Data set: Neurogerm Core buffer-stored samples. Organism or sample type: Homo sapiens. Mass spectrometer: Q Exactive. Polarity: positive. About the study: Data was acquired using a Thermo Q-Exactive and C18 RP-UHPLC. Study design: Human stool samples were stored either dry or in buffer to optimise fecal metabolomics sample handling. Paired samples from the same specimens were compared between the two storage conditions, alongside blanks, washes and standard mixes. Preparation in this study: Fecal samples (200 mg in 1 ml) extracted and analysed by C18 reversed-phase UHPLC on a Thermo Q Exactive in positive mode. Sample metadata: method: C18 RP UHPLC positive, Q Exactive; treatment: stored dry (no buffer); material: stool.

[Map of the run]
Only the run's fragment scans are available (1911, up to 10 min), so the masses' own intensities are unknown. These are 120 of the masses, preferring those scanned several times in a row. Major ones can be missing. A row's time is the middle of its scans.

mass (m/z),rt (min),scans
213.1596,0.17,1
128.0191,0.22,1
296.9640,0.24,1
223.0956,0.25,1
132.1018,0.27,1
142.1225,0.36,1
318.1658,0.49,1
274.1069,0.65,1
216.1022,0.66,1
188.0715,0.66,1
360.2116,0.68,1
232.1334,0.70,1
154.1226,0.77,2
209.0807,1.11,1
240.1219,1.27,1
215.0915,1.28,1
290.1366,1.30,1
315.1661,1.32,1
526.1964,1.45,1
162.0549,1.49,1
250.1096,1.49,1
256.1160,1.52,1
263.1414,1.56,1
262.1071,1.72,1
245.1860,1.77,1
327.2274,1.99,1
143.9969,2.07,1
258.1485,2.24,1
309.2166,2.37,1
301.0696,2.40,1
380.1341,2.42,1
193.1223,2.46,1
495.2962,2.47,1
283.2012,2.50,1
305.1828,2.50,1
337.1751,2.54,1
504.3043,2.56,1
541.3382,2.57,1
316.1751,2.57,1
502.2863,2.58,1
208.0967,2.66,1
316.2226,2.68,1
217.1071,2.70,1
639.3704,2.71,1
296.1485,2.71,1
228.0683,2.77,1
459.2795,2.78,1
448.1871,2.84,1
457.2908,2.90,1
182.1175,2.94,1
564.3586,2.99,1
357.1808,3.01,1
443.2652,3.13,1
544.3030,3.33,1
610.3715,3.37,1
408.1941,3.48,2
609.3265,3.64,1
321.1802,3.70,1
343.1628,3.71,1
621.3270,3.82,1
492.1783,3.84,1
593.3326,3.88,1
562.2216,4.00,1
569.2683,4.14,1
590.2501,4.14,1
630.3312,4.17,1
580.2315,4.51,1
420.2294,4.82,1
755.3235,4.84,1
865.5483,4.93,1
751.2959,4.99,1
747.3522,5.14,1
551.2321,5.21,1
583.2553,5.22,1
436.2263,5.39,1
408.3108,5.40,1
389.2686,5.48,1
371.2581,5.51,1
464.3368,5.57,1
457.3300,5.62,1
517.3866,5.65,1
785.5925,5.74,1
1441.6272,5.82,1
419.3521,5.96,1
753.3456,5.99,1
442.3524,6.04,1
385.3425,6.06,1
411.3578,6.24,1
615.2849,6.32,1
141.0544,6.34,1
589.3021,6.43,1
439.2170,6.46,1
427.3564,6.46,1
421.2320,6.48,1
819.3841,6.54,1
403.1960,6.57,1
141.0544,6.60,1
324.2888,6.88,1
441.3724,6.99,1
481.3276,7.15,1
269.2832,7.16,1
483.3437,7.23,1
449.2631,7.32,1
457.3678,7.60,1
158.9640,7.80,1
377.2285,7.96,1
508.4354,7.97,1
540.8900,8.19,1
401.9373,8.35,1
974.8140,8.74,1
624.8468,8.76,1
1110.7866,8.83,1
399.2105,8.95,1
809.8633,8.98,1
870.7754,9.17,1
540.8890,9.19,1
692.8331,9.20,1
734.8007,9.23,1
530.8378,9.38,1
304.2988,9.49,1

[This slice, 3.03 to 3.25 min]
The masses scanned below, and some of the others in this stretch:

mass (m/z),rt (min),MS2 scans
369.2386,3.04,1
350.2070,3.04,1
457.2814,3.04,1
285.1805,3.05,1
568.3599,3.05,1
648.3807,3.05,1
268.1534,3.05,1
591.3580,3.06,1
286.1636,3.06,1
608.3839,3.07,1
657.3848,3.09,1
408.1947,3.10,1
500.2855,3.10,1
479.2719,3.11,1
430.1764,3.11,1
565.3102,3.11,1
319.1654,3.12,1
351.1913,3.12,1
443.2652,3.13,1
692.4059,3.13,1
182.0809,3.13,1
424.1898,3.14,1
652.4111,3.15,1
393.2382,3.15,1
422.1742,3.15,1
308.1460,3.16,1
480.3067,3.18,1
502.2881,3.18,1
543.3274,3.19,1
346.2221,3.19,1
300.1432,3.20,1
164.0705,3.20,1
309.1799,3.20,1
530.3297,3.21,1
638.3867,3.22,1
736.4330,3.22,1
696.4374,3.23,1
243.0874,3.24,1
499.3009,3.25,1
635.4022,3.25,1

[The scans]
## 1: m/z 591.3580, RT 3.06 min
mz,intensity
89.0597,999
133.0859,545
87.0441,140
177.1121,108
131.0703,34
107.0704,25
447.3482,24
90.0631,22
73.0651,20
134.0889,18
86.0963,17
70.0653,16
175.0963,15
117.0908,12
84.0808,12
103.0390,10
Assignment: [M+H]+, C26H54O14, OCCOCCOCCOCCOCCOCCOCCOCCOCCOCCOCCOCCOCCO, HO-PEG13-OH [level 2].
Annotated peaks:
- m/z 87.0441 C4H7O2+
- m/z 89.0597 C4H9O2+ from *CCOCCO
- m/z 117.0908 C6H13O2+
- m/z 131.0703 C6H11O3+
- m/z 133.0859 C6H13O3+ from *CCOCCOCCO
- m/z 175.0963 C8H15O4+
- m/z 177.1121 C8H17O4+ from *CCOCCOCCOCCO

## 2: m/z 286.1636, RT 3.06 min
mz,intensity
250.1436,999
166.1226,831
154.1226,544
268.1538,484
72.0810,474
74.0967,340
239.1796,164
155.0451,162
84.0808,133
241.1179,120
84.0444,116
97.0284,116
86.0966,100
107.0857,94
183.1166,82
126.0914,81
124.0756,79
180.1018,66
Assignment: Formula only (level 4): C14H23NO5, [M+H]+.
Annotated peaks:
- m/z 72.0810 C4H10N+
- m/z 74.0967 C4H12N+
- m/z 84.0444 C4H6NO+
- m/z 84.0808 C5H10N+
- m/z 86.0966 C5H12N+
- m/z 97.0284 C5H5O2+
- m/z 107.0857 C8H11+
- m/z 124.0756 C7H10NO+
- m/z 126.0914 C7H12NO+
- m/z 154.1226 C9H16NO+
- m/z 166.1226 C10H16NO+
- m/z 180.1018 C10H14NO2+
- m/z 250.1436 C14H20NO3+ (2 H2O lost)
- m/z 268.1538 C14H22NO4+ (H2O lost)

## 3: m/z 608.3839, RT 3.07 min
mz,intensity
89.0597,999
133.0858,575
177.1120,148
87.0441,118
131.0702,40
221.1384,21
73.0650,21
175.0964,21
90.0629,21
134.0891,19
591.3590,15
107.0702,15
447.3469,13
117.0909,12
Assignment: Elutes with scan 1, and the two masses fit one molecule, C26H54O14, as [M+H]+ there and [M+NH4]+ here. Level 3: C26H54O14 | [M+NH4]+ | HO-PEG13-OH or isomer | OCCOCCOCCOCCOCCOCCOCCOCCOCCOCCOCCOCCOCCO.
Annotated peaks:
- m/z 73.0650 C4H9O+
- m/z 87.0441 C4H7O2+
- m/z 89.0597 C4H9O2+
- m/z 117.0909 C6H13O2+
- m/z 133.0858 C6H13O3+
- m/z 177.1120 C8H17O4+
- m/z 221.1384 C10H21O5+

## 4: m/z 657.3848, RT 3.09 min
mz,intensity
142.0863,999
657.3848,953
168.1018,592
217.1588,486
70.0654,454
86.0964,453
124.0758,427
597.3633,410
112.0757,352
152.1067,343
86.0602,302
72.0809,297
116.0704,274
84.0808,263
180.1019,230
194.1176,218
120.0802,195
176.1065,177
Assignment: Mass differences fit C2H4O2 to 597.3633. By mass alone: 142.0863 C7H12NO2+, 124.0758 C7H10NO+, 120.0802 C8H10N+, 116.0704 C5H10NO2+, 112.0757 C6H10NO+, 86.0964 C5H12N+, 86.0602 C4H8NO+, 84.0808 C5H10N+, 72.0809 C4H10N+, 70.0654 C4H8N+.

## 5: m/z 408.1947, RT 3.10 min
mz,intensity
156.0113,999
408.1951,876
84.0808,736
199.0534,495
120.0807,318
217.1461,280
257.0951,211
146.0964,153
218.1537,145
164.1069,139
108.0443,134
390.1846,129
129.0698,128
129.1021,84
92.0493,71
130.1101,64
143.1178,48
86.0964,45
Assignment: [M+H]+ of C20H29N3O4S; a weak lead is CC(C)(O)CN(CC(O)C(N)Cc1ccccc1)S(=O)(=O)c1ccc(N)cc1 or something close to it. (p = 0.51).
Annotated peaks:
- m/z 84.0808 C5H10N+
- m/z 86.0964 C5H12N+
- m/z 92.0493 C6H6N+
- m/z 108.0443 C6H6NO+
- m/z 120.0807 C8H10N+
- m/z 129.0698 C10H9+
- m/z 129.1021 C6H13N2O+
- m/z 143.1178 C7H15N2O+
- m/z 146.0964 C10H12N+
- m/z 156.0113 C6H6NO2S+
- m/z 164.1069 C10H14NO+
- m/z 217.1461 C14H19NO+•
- m/z 218.1537 C14H20NO+
- m/z 257.0951 C11H17N2O3S+
- m/z 390.1846 C20H28N3O3S+ (H2O lost)
- m/z 408.1951 precursor
Possible structures for C20H29N3O4S [M+H]+ (probability):
- 23% CC(C)(O)CN(CC(O)C(N)Cc1ccccc1)S(=O)(=O)c1ccc(N)cc1
- 8% CC(CO)CN(CC(O)C(N)Cc1ccccc1)S(=O)(=O)c1ccc(N)cc1 (in silico)
- 69% other

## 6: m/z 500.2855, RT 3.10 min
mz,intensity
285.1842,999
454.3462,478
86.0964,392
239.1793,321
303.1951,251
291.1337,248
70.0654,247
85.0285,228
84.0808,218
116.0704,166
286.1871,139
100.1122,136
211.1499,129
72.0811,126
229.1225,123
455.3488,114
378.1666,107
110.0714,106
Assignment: Tentative composition C25H42NO9+.

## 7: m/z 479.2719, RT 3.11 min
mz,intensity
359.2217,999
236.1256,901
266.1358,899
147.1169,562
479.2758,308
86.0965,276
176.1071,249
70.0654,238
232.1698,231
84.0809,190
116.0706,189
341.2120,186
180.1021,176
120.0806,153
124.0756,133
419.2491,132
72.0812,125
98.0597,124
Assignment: By mass alone: 147.1169 C11H15+, 124.0756 C7H10NO+, 120.0806 C8H10N+, 116.0706 C5H10NO2+, 86.0965 C5H12N+, 84.0809 C5H10N+, 72.0812 C4H10N+, 70.0654 C4H8N+.

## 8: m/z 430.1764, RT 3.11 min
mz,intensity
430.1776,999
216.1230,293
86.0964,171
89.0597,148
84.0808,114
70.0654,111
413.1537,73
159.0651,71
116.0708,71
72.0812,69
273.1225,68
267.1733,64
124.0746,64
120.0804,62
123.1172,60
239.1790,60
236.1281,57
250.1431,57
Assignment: Comes out with scan 5, and the two masses fit one molecule, C20H29N3O4S, as [M+H]+ there and [M+Na]+ here. So this ion is probably C20H29N3NaO4S+.
Annotated peaks:
- m/z 70.0654 C4H8N+
- m/z 72.0812 C4H10N+
- m/z 84.0808 C5H10N+
- m/z 86.0964 C5H12N+
- m/z 116.0708 C5H10NO2+
- m/z 120.0804 C8H10N+
- m/z 123.1172 C9H15+
- m/z 159.0651 C7H11O4+
- m/z 216.1230 C10H18NO4+
- m/z 236.1281 C13H18NO3+
- m/z 239.1790 C18H23+
- m/z 250.1431 C14H20NO3+
- m/z 273.1225 C15H17N2O3+
- m/z 430.1776 precursor

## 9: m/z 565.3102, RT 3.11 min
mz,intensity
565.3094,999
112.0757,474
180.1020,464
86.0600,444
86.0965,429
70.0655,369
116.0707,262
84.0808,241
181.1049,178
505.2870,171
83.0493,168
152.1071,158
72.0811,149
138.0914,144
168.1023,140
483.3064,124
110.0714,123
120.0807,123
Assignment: By mass alone: 152.1071 C9H14NO+, 138.0914 C8H12NO+, 120.0807 C8H10N+, 116.0707 C5H10NO2+, 112.0757 C6H10NO+, 110.0714 C5H8N3+, 86.0965 C5H12N+, 86.0600 C4H8NO+, 84.0808 C5H10N+, 83.0493 C5H7O+, 72.0811 C4H10N+, 70.0655 C4H8N+.

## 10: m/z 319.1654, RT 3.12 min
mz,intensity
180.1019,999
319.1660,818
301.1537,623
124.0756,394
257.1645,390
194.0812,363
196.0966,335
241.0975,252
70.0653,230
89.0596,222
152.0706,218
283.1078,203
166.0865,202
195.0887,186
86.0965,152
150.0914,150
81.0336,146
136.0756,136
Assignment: Ion C17H23N2O4+, likely [M+H]+ of C17H22N2O4; structure open. (p = 0.77).
Annotated peaks:
- m/z 70.0653 C4H8N+
- m/z 81.0336 C5H5O+
- m/z 86.0965 C5H12N+
- m/z 124.0756 C7H10NO+
- m/z 136.0756 C8H10NO+
- m/z 150.0914 C9H12NO+
- m/z 152.0706 C8H10NO2+
- m/z 166.0865 C9H12NO2+
- m/z 180.1019 C10H14NO2+
- m/z 194.0812 C10H12NO3+
- m/z 195.0887 C10H13NO3+•
- m/z 196.0966 C10H14NO3+
- m/z 241.0975 C14H13N2O2+
- m/z 257.1645 C16H21N2O+ (CH2O3 lost)
- m/z 301.1537 C17H21N2O3+ (H2O lost)
- m/z 319.1660 precursor
Possible structures for C17H22N2O4 [M+H]+ (probability):
- 14% CCc1c(Cc2[nH]c(C(=O)O)c(C)c2CC)[nH]c(C(=O)O)c1C
- 86% other

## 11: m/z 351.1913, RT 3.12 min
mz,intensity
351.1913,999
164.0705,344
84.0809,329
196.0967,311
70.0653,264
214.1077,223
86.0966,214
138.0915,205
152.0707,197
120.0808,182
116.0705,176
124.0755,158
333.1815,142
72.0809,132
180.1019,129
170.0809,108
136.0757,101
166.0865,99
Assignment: Tentative composition C18H27N2O5+. (p = 0.80).
Annotated peaks:
- m/z 70.0653 C4H8N+
- m/z 72.0809 C4H10N+
- m/z 84.0809 C5H10N+
- m/z 86.0966 C5H12N+
- m/z 116.0705 C5H10NO2+
- m/z 120.0808 C8H10N+
- m/z 124.0755 C7H10NO+
- m/z 136.0757 C8H10NO+
- m/z 138.0915 C8H12NO+
- m/z 152.0707 C8H10NO2+
- m/z 164.0705 C9H10NO2+
- m/z 166.0865 C9H12NO2+
- m/z 170.0809 C8H12NO3+
- m/z 180.1019 C10H14NO2+
- m/z 196.0967 C10H14NO3+
- m/z 214.1077 C10H16NO4+
- m/z 333.1815 C18H25N2O4+ (H2O lost)
- m/z 351.1913 precursor

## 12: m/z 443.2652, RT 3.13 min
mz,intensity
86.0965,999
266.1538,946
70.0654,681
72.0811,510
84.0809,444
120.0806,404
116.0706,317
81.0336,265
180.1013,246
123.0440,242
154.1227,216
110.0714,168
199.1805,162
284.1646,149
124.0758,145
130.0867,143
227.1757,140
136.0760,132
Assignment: By mass alone: 154.1227 C9H16NO+, 136.0760 C8H10NO+, 130.0867 C6H12NO2+, 124.0758 C7H10NO+, 123.0440 C7H7O2+, 120.0806 C8H10N+, 116.0706 C5H10NO2+, 86.0965 C5H12N+, 84.0809 C5H10N+, 81.0336 C5H5O+, 72.0811 C4H10N+, 70.0654 C4H8N+. Formula candidates: C24H35N4O4+ 0.23.

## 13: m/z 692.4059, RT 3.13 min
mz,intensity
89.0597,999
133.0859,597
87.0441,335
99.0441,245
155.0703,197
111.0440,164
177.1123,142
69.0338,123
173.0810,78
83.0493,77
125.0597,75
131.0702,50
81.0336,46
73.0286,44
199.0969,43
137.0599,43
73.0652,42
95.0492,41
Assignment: Ion C30H62NO16+, likely [M+NH4]+ of C30H58O16; structure open. (p = 0.97).
Annotated peaks:
- m/z 69.0338 C4H5O+
- m/z 73.0286 C3H5O2+
- m/z 73.0652 C4H9O+
- m/z 81.0336 C5H5O+
- m/z 83.0493 C5H7O+
- m/z 87.0441 C4H7O2+
- m/z 89.0597 C4H9O2+
- m/z 95.0492 C6H7O+
- m/z 99.0441 C5H7O2+
- m/z 111.0440 C6H7O2+
- m/z 125.0597 C7H9O2+
- m/z 131.0702 C6H11O3+
- m/z 133.0859 C6H13O3+
- m/z 137.0599 C8H9O2+
- m/z 155.0703 C8H11O3+
- m/z 173.0810 C8H13O4+
- m/z 177.1123 C8H17O4+
- m/z 199.0969 C10H15O4+

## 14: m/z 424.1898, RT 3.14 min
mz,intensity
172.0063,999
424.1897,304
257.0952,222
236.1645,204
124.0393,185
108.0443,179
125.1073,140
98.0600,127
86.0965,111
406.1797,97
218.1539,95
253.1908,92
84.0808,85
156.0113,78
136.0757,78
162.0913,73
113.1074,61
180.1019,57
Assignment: Tentative composition C20H30N3O5S+. (p = 0.72).
Annotated peaks:
- m/z 84.0808 C5H10N+
- m/z 86.0965 C5H12N+
- m/z 98.0600 C5H8NO+
- m/z 108.0443 C6H6NO+
- m/z 113.1074 C6H13N2+
- m/z 124.0393 C6H6NO2+
- m/z 125.1073 C7H13N2+
- m/z 136.0757 C8H10NO+
- m/z 156.0113 C6H6NO2S+
- m/z 162.0913 C10H12NO+
- m/z 172.0063 C6H6NO3S+
- m/z 180.1019 C10H14NO2+
- m/z 218.1539 C14H20NO+
- m/z 236.1645 C14H22NO2+
- m/z 253.1908 C14H25N2O2+
- m/z 406.1797 C20H28N3O4S+ (H2O lost)
- m/z 424.1897 precursor

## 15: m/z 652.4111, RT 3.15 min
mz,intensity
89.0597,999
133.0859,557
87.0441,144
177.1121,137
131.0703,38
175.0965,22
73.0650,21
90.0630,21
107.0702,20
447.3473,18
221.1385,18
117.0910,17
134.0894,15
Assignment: C28H58O15, [M+NH4]+: HO-PEG14-OH or an isomer (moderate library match). OCCOCCOCCOCCOCCOCCOCCOCCOCCOCCOCCOCCOCCOCCO.
Annotated peaks:
- m/z 73.0650 C4H9O+
- m/z 87.0441 C4H7O2+
- m/z 89.0597 C4H9O2+
- m/z 117.0910 C6H13O2+
- m/z 131.0703 C6H11O3+
- m/z 133.0859 C6H13O3+
- m/z 175.0965 C8H15O4+
- m/z 177.1121 C8H17O4+
- m/z 221.1385 C10H21O5+

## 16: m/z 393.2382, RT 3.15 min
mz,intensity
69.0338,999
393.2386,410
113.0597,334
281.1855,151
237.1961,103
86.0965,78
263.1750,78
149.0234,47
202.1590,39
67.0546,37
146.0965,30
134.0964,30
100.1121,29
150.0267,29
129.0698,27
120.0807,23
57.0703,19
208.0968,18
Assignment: [M+H]+ of C21H32N2O5; best candidate, uncertain: CC(C)CNCC(O)C(Cc1ccccc1)NC(=O)OC1COC2OCCC12. (p = 0.54).
Annotated peaks:
- m/z 69.0338 C4H5O+
- m/z 86.0965 C5H12N+
- m/z 113.0597 C6H9O2+
- m/z 149.0234 C8H5O3+
- m/z 237.1961 C14H25N2O+
- m/z 263.1750 C15H23N2O2+
- m/z 281.1855 C15H25N2O3+
- m/z 393.2386 precursor
Possible structures for C21H32N2O5 [M+H]+ (probability):
- 54% CC(C)CNCC(O)C(Cc1ccccc1)NC(=O)OC1COC2OCCC12
- 46% other

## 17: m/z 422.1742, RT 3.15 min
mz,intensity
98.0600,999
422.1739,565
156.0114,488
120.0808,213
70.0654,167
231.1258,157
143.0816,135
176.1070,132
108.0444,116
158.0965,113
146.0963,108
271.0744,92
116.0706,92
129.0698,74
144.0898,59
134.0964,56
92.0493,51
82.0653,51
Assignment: Tentative composition C20H28N3O5S+. (p = 0.55).
Annotated peaks:
- m/z 70.0654 C4H8N+
- m/z 82.0653 C5H8N+
- m/z 92.0493 C6H6N+
- m/z 98.0600 C5H8NO+
- m/z 108.0444 C6H6NO+
- m/z 116.0706 C5H10NO2+
- m/z 120.0808 C8H10N+
- m/z 129.0698 C10H9+
- m/z 134.0964 C9H12N+
- m/z 143.0816 C6H11N2O2+
- m/z 146.0963 C10H12N+
- m/z 156.0114 C6H6NO2S+
- m/z 158.0965 C11H12N+
- m/z 176.1070 C11H14NO+
- m/z 231.1258 C14H17NO2+•
- m/z 271.0744 C11H15N2O4S+
- m/z 422.1739 precursor
Possible structures for C20H27N3O5S [M+H]+ (probability):
- 11% CC(CN(CC(O)C(N)Cc1ccccc1)S(=O)(=O)c1ccc(N)cc1)C(=O)O (in silico)
- 89% other

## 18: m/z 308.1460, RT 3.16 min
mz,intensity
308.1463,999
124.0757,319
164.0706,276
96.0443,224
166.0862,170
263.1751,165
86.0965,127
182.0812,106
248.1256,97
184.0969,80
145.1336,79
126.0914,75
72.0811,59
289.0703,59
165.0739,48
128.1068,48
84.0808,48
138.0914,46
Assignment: Mass differences fit C2H4O2 to 248.1256. By mass alone: 145.1336 C7H17N2O+, 138.0914 C8H12NO+, 126.0914 C7H12NO+, 124.0757 C7H10NO+, 96.0443 C5H6NO+, 86.0965 C5H12N+, 84.0808 C5H10N+, 72.0811 C4H10N+. Formula candidates: C11H22N3O7+ 0.36; C12H26N3O2S2+ 0.09.

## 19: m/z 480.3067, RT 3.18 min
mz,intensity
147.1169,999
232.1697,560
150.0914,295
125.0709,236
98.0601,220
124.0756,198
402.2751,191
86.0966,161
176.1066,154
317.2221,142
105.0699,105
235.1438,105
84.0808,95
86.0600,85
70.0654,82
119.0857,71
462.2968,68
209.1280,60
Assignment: Formula candidates: C25H42N3O6+ 0.77. The first would be C25H41N3O6 as [M+H]+. If C25H42N3O6+: assigned ions: 462.2968 C25H40N3O5+, 402.2751 C23H36N3O3+, 317.2221 C19H29N2O2+, 235.1438 C13H19N2O2+, 232.1697 C15H22NO+, 209.1280 C11H17N2O2+, 176.1066 C11H14NO+, 150.0914 C9H12NO+, 147.1169 C11H15+, 125.0709 C6H9N2O+, 124.0756 C7H10NO+, 119.0857 C9H11+, 105.0699 C8H9+, 98.0601 C5H8NO+, 86.0966 C5H12N+, 86.0600 C4H8NO+, 84.0808 C5H10N+, 70.0654 C4H8N+.

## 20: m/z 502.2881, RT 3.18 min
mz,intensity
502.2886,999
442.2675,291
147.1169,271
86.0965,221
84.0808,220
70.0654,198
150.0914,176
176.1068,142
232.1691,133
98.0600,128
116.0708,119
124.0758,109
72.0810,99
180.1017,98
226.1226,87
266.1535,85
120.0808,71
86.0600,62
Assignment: Mass differences fit C2H4O2 to 442.2675. By mass alone: 150.0914 C9H12NO+, 147.1169 C11H15+, 124.0758 C7H10NO+, 120.0808 C8H10N+, 116.0708 C5H10NO2+, 98.0600 C5H8NO+, 86.0965 C5H12N+, 86.0600 C4H8NO+, 84.0808 C5H10N+, 72.0810 C4H10N+, 70.0654 C4H8N+.

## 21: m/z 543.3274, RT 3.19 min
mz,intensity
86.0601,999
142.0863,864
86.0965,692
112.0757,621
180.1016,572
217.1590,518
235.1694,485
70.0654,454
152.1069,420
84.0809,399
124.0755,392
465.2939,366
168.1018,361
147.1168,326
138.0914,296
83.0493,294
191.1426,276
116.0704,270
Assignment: Tentative composition C27H47N2O9+. (p = 0.55).
Annotated peaks:
- m/z 70.0654 C4H8N+
- m/z 83.0493 C5H7O+
- m/z 84.0809 C5H10N+
- m/z 86.0601 C4H8NO+
- m/z 86.0965 C5H12N+
- m/z 112.0757 C6H10NO+
- m/z 116.0704 C5H10NO2+
- m/z 124.0755 C7H10NO+
- m/z 138.0914 C8H12NO+
- m/z 142.0863 C7H12NO2+
- m/z 147.1168 C11H15+
- m/z 152.1069 C9H14NO+
- m/z 168.1018 C9H14NO2+
- m/z 180.1016 C10H14NO2+
- m/z 191.1426 C13H19O+
- m/z 217.1590 C15H21O+
- m/z 235.1694 C15H23O2+

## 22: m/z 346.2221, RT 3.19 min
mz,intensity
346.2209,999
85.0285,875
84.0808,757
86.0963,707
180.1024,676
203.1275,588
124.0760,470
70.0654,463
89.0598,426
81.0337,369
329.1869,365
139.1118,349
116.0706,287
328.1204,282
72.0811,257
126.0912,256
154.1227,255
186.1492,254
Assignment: [M+H]+ of CAR 10:1;O2, C17H31NO6 (rule-based lipid annotation). Only the carbons, unsaturation and extra oxygens of the chain are known.
Annotated peaks:
- m/z 70.0654 C4H8N+
- m/z 72.0811 C4H10N+
- m/z 81.0337 C5H5O+
- m/z 84.0808 C5H10N+
- m/z 85.0285 C4H5O2+
- m/z 86.0963 C5H12N+
- m/z 89.0598 C4H9O2+
- m/z 116.0706 C5H10NO2+
- m/z 124.0760 C7H10NO+
- m/z 126.0912 C7H12NO+
- m/z 139.1118 C9H15O+
- m/z 154.1227 C9H16NO+
- m/z 180.1024 C10H14NO2+
- m/z 186.1492 C10H20NO2+
- m/z 203.1275 C10H19O4+
- m/z 346.2209 precursor

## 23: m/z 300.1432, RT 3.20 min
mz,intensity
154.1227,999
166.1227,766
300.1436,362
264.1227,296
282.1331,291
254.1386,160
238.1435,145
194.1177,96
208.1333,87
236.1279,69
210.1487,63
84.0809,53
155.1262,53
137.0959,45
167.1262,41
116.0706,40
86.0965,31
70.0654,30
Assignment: Ion C14H22NO6+, likely [M+H]+ of C14H21NO6; structure open. (p = 0.82).
Annotated peaks:
- m/z 84.0809 C5H10N+
- m/z 116.0706 C5H10NO2+
- m/z 137.0959 C9H13O+
- m/z 154.1227 C9H16NO+
- m/z 166.1227 C10H16NO+
- m/z 194.1177 C11H16NO2+
- m/z 208.1333 C12H18NO2+ (C2H4O4 lost)
- m/z 210.1487 C12H20NO2+ (C2H2O4 lost)
- m/z 236.1279 C13H18NO3+ (CH2O2 + H2O lost)
- m/z 238.1435 C13H20NO3+ (CH2O3 lost)
- m/z 254.1386 C13H20NO4+ (CH2O2 lost)
- m/z 264.1227 C14H18NO4+ (2 H2O lost)
- m/z 282.1331 C14H20NO5+ (H2O lost)
- m/z 300.1436 precursor

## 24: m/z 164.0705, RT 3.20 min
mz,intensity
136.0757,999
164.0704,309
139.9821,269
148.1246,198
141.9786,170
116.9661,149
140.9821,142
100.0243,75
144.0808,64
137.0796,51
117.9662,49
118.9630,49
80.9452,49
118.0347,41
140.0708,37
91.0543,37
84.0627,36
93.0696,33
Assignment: Ion formula C9H10NO2+; adduct and structure open. Another ion of the same compound would help confirm this. (p = 0.97).
Annotated peaks:
- m/z 136.0757 C8H10NO+ (CO lost)
- m/z 164.0704 precursor

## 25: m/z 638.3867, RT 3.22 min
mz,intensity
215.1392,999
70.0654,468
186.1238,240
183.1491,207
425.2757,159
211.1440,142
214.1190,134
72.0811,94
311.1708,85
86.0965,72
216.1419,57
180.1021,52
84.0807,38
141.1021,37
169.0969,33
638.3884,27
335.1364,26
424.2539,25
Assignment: Ion C30H52N7O8+, likely [M+H]+ of C30H51N7O8; structure open. (p = 0.89). Class: Polypeptides.
Annotated peaks:
- m/z 70.0654 C4H8N+
- m/z 72.0811 C4H10N+
- m/z 86.0965 C5H12N+
- m/z 180.1021 C10H14NO2+
- m/z 183.1491 C10H19N2O+
- m/z 186.1238 C8H16N3O2+
- m/z 211.1440 C11H19N2O2+
- m/z 214.1190 C9H16N3O3+
- m/z 215.1392 C10H19N2O3+
- m/z 425.2757 C21H37N4O5+
- m/z 638.3884 precursor

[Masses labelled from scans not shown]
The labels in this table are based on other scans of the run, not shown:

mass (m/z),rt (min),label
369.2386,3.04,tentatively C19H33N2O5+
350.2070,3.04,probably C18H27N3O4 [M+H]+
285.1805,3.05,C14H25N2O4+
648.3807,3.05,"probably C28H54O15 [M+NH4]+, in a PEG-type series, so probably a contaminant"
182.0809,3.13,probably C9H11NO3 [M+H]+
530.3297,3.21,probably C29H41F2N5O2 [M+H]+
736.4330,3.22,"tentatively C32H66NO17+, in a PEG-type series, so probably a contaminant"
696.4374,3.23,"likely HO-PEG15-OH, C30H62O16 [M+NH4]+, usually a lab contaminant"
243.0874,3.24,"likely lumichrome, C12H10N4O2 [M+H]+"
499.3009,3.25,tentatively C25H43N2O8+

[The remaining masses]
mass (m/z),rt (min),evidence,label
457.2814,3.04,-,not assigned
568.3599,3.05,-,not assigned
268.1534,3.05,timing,probably [M+H-H2O]+ of the molecule that gives 286.1636 (C14H23NO5)
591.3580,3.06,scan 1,"putatively HO-PEG13-OH, C26H54O14 [M+H]+, usually a lab contaminant"
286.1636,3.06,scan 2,probably C14H23NO5 [M+H]+
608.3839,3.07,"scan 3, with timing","probably [M+NH4]+ of the molecule that gives 591.3580 (putatively HO-PEG13-OH), usually a lab contaminant"
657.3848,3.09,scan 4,not assigned
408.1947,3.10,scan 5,"tentatively CC(C)(O)CN(CC(O)C(N)Cc1ccccc1)S(=O)(=O)c1ccc(N)cc1 or an isomer, C20H29N3O4S [M+H]+"
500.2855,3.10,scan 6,tentatively C25H42NO9+
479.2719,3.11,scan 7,not assigned
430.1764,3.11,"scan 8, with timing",probably [M+Na]+ of the molecule that gives 408.1947 (C20H29N3O4S)
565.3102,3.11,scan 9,not assigned
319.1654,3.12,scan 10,probably C17H22N2O4 [M+H]+
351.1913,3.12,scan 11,tentatively C18H27N2O5+
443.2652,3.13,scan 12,not assigned
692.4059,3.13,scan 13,"probably C30H58O16 [M+NH4]+, in a PEG-type series, so probably a contaminant"
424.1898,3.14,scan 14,tentatively C20H30N3O5S+
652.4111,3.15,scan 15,"tentatively HO-PEG14-OH or an isomer, C28H58O15 [M+NH4]+, usually a lab contaminant"
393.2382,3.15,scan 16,"tentatively CC(C)CNCC(O)C(Cc1ccccc1)NC(=O)OC1COC2OCCC12, C21H32N2O5 [M+H]+"
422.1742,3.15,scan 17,tentatively C20H28N3O5S+
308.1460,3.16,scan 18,not assigned
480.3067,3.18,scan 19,not assigned
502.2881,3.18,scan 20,not assigned
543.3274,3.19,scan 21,tentatively C27H47N2O9+
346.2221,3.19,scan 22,"CAR 10:1;O2, C17H31NO6 [M+H]+"
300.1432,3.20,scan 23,probably C14H21NO6 [M+H]+
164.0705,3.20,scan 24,probably C9H10NO2+
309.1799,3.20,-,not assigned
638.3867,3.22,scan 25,probably C30H51N7O8 [M+H]+
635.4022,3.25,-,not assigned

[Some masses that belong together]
- At 3.06 min, 2 masses probably come from one molecule, putatively HO-PEG13-OH (C26H54O14), usually a lab contaminant: 591.3580 [M+H]+ and 608.3839 [M+NH4]+.
- At 3.06 min, 2 masses probably come from one molecule, C14H23NO5: 286.1636 [M+H]+ and 268.1534 [M+H-H2O]+.
- At 3.10 min, 2 masses probably come from one molecule, tentatively CC(C)(O)CN(CC(O)C(N)Cc1ccccc1)S(=O)(=O)c1ccc(N)cc1 or an isomer (C20H29N3O4S): 408.1947 [M+H]+ and 430.1764 [M+Na]+.